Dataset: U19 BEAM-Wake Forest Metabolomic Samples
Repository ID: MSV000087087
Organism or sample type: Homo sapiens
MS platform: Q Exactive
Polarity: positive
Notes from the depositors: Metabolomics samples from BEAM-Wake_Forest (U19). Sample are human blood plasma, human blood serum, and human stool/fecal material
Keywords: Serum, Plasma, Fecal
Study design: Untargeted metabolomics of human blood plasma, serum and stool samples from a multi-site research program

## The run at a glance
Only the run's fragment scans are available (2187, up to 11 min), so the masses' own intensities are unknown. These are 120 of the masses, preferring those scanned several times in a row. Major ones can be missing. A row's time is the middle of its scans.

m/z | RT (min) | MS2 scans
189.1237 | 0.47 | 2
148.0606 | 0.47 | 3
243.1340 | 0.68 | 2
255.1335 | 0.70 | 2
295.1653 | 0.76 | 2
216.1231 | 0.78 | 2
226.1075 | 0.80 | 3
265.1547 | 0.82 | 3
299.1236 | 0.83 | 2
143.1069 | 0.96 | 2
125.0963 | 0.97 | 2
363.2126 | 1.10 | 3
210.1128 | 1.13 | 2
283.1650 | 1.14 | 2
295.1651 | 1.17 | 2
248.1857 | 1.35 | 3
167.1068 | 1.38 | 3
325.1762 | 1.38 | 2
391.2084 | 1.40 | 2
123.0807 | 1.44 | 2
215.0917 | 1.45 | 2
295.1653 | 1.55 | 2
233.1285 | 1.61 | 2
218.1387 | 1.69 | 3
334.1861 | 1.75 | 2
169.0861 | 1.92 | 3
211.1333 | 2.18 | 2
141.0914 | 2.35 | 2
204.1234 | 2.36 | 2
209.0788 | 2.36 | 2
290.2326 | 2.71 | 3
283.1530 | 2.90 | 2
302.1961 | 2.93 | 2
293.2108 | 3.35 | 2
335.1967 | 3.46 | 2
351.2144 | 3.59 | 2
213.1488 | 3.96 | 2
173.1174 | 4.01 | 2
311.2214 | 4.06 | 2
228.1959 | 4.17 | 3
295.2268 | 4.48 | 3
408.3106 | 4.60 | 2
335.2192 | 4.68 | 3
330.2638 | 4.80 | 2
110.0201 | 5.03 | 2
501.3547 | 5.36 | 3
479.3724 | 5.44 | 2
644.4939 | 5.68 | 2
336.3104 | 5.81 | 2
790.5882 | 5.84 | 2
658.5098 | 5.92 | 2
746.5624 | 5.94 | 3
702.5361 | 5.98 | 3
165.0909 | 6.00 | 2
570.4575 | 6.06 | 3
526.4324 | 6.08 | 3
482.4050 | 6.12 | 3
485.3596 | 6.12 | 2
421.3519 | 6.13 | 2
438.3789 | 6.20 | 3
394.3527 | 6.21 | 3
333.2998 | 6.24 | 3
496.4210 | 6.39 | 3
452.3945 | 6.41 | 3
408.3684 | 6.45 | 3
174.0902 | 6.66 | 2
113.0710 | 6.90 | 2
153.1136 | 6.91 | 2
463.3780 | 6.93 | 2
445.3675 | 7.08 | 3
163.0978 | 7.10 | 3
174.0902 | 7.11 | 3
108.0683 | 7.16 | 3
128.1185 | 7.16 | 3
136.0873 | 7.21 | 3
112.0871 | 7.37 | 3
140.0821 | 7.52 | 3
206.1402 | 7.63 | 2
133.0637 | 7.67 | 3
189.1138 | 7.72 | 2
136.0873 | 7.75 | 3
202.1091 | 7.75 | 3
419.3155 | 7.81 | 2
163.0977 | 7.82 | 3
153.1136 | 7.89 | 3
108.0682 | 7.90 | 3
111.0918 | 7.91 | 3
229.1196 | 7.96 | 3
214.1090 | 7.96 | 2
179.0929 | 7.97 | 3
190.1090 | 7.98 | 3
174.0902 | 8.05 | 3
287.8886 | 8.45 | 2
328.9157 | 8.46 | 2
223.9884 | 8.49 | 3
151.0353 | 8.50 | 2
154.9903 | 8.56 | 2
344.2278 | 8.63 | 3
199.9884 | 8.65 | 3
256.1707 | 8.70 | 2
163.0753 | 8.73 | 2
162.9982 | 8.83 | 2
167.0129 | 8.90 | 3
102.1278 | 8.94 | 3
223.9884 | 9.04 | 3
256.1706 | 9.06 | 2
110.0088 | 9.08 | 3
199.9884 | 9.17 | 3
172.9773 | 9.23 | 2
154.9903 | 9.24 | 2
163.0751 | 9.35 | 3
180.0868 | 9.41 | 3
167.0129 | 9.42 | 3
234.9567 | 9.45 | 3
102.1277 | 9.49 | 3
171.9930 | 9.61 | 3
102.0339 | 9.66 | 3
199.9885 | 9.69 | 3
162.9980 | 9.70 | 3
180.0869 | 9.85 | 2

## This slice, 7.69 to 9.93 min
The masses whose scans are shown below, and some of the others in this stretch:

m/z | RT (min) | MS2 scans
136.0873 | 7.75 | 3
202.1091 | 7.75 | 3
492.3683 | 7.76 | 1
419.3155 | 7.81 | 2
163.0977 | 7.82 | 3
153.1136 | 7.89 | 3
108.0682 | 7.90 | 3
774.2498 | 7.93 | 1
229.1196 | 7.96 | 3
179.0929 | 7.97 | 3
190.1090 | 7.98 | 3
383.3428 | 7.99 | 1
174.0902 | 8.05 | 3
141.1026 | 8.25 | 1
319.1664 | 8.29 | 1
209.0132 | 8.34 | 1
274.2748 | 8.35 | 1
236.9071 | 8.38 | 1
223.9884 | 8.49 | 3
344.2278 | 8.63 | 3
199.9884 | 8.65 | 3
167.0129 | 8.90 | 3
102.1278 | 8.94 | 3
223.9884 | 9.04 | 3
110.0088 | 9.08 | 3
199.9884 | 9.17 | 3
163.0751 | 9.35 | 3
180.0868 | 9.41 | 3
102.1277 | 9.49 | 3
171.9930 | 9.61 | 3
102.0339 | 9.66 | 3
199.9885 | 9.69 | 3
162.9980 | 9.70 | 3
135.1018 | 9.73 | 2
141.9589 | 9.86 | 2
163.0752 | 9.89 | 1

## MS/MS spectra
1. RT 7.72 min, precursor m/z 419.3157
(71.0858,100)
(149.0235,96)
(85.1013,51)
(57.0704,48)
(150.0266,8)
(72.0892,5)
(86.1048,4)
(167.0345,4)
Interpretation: Precursor ion composition C26H43O4+; no structure assigned.
Peak formulas, by exact mass:
  57.0704: C4H9+
  71.0858: C5H11+
  85.1013: C6H13+
  149.0235: C8H5O3+
  167.0345: C8H7O4+

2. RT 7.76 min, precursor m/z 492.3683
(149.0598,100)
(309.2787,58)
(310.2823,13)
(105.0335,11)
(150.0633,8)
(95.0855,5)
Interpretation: Likely 2-[2-[(Z)-octadec-9-enoyl]oxyethoxy]ethyl benzoate, CCCCCCCCC=CCCCCCCCC(=O)OCCOCCOC(=O)c1ccccc1 or a close isomer (C29H46O5, [M+NH4]+). (p = 0.73). Likely class: Benzene and substituted derivatives.
Peak formulas, by exact mass:
  95.0855: C7H11+
  105.0335: C7H5O+
  149.0598: C9H9O2+
  309.2787: C20H37O2+

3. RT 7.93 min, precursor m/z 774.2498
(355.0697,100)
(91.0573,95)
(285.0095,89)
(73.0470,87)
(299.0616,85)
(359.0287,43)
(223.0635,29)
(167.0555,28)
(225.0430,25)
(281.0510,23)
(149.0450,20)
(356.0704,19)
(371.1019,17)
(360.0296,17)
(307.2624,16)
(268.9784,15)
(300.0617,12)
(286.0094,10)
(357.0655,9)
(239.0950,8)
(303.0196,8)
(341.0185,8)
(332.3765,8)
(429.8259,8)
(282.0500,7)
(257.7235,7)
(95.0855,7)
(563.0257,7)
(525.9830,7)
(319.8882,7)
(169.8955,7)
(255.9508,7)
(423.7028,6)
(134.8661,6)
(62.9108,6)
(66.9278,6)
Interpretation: Fragments with one fitting formula: 149.0450 C5H9O5+, 95.0855 C7H11+.

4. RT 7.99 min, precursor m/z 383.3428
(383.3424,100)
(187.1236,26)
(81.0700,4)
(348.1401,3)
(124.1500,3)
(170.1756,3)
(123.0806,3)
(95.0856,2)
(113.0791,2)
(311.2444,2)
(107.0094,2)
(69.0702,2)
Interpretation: Ion formula C26H43N2+; adduct and structure open. This scan alone may not settle the call. (p = 0.93).
Peak formulas, by exact mass:
  69.0702: C5H9+
  81.0700: C6H9+
  95.0856: C7H11+
  187.1236: C12H15N2+
  383.3424: C26H43N2+ precursor

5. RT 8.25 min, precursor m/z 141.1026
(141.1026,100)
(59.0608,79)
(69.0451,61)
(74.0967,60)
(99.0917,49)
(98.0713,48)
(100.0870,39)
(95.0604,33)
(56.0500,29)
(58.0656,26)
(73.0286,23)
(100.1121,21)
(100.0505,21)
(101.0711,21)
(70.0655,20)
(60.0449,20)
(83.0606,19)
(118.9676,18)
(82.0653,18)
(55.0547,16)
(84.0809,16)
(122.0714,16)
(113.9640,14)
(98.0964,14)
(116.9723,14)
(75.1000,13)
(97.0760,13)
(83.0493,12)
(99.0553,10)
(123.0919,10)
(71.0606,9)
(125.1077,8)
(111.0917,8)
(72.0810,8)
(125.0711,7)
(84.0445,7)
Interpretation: C7H13N2O+; most likely C7H12N2O as [M+H]+. No structure assigned. (p = 0.77).
Peak formulas, by exact mass:
  55.0547: C4H7+
  56.0500: C3H6N+
  58.0656: C3H8N+
  59.0608: C2H7N2+
  60.0449: C2H6NO+
  69.0451: C3H5N2+
  70.0655: C4H8N+
  71.0606: C3H7N2+
  72.0810: C4H10N+
  74.0967: C4H12N+
  82.0653: C5H8N+
  83.0493: C5H7O+
  83.0606: C4H7N2+
  84.0445: C4H6NO+
  84.0809: C5H10N+
  95.0604: C5H7N2+
  97.0760: C5H9N2+
  98.0964: C6H12N+
  99.0553: C4H7N2O+
  99.0917: C5H11N2+
  101.0711: C4H9N2O+
  111.0917: C6H11N2+
  123.0919: C7H11N2+
  125.0711: C6H9N2O+
  141.1026: C7H13N2O+ precursor

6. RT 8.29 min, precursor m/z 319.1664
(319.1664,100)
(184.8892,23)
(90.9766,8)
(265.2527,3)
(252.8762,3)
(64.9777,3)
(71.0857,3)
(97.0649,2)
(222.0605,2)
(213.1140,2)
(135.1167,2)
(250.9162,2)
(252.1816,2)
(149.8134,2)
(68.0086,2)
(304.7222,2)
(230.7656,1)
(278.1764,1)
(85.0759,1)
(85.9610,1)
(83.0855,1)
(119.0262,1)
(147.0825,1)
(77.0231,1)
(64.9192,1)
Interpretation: Fragments with one fitting formula: 135.1167 C10H15+, 97.0649 C6H9O+, 85.0759 C4H9N2+, 83.0855 C6H11+, 77.0231 C2H5O3+, 71.0857 C5H11+.

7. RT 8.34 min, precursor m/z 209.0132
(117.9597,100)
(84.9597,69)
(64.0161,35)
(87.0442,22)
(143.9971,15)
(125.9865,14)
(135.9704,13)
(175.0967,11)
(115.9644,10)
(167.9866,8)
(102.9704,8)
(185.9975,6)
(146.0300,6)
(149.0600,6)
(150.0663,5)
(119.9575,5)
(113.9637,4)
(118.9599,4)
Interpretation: Reads as inorganic or metal-containing ion. This scan alone may not settle the call. (p = 0.78)

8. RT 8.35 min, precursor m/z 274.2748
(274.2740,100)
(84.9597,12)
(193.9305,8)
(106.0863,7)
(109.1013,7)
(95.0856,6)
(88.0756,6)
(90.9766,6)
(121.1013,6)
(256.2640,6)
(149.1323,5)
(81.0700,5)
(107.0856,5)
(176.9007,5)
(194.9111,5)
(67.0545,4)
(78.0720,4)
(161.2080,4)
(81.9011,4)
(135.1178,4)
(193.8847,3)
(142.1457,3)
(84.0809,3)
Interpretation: Tentative composition C16H36NO2+. This scan alone may not settle the call. (p = 0.89).
Peak formulas, by exact mass:
  67.0545: C5H7+
  81.0700: C6H9+
  84.0809: C5H10N+
  88.0756: C4H10NO+
  95.0856: C7H11+
  106.0863: C4H12NO2+
  107.0856: C8H11+
  109.1013: C8H13+
  121.1013: C9H13+
  135.1178: C10H15+
  149.1323: C11H17+
  256.2640: C16H34NO+
  274.2740: C16H36NO2+ precursor

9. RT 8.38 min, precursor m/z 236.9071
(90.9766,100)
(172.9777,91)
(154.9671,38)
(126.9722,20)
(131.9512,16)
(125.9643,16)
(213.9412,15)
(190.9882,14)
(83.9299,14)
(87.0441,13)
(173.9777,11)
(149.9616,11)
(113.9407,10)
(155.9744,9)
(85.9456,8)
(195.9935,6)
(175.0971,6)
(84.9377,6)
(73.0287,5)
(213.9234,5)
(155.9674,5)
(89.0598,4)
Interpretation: Reads as inorganic or metal-containing ion. (p = 0.80)

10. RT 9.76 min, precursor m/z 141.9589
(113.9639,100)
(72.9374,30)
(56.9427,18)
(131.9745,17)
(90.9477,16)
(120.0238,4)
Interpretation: Reads as inorganic or metal-containing ion. (p = 0.80)

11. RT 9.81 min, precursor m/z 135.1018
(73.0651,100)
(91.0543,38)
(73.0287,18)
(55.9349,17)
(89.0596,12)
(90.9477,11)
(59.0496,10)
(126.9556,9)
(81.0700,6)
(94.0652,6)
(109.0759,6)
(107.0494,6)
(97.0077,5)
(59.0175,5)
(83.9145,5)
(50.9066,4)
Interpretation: Tentatively 2-(2-Ethoxyethoxy)ethanol, CCOCCOCCO or a related isomer (C6H14O3, [M+H]+). (p = 0.51). Likely class: Organooxygen compounds.
Structure candidates for C6H14O3 [M+H]+, most likely first:
  2-(2-Ethoxyethoxy)ethanol, CCOCCOCCO (47%)
  none of these (53%)
Peak formulas, by exact mass:
  59.0496: C3H7O+
  73.0287: C3H5O2+
  73.0651: C4H9O+
  81.0700: C6H9+
  89.0596: C4H9O2+

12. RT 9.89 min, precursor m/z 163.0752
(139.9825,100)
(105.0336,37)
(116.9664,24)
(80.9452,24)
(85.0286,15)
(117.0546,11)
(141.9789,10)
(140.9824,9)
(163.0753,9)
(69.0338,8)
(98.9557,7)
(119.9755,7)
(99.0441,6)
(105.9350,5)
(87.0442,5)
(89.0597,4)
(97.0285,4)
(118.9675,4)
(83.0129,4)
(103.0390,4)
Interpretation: Tentative composition C10H11O2+. Possibly formed in the source. Some main peaks are unassigned, so the spectrum may be mixed.

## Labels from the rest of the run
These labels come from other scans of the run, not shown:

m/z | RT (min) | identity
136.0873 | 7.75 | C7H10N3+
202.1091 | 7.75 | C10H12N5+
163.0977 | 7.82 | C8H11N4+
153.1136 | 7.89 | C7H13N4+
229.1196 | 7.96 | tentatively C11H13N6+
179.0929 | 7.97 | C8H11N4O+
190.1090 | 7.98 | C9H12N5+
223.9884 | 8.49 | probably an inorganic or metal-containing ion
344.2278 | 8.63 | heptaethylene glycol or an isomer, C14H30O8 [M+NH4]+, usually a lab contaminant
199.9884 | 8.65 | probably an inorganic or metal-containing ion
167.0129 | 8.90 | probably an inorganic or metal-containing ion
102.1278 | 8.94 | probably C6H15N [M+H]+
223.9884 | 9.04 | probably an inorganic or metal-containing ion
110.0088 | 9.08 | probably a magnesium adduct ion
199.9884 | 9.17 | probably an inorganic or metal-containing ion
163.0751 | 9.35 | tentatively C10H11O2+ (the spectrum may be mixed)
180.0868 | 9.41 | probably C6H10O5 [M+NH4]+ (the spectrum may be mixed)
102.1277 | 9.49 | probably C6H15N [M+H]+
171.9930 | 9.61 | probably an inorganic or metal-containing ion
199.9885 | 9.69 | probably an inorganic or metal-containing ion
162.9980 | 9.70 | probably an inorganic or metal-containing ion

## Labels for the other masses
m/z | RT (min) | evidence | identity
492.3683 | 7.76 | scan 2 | likely 2-[2-[(Z)-octadec-9-enoyl]oxyethoxy]ethyl benzoate or an isomer, C29H46O5 [M+NH4]+, usually a lab contaminant
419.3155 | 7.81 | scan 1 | C26H43O4+
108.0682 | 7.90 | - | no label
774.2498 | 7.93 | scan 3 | no label
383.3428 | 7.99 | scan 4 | probably C26H43N2+
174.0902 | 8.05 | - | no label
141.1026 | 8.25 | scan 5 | probably C7H12N2O [M+H]+
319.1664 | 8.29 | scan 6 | no label
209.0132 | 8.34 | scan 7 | probably an inorganic or metal-containing ion
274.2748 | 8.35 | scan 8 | tentatively C16H36NO2+
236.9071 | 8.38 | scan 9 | probably an inorganic or metal-containing ion
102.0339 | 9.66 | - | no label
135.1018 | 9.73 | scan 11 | tentatively 2-(2-Ethoxyethoxy)ethanol or an isomer, C6H14O3 [M+H]+, usually a lab contaminant
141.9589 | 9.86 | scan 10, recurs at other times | probably an inorganic or metal-containing ion (perhaps background, or a peak's tail)
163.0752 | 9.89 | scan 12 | tentatively C10H11O2+ (the spectrum may be mixed)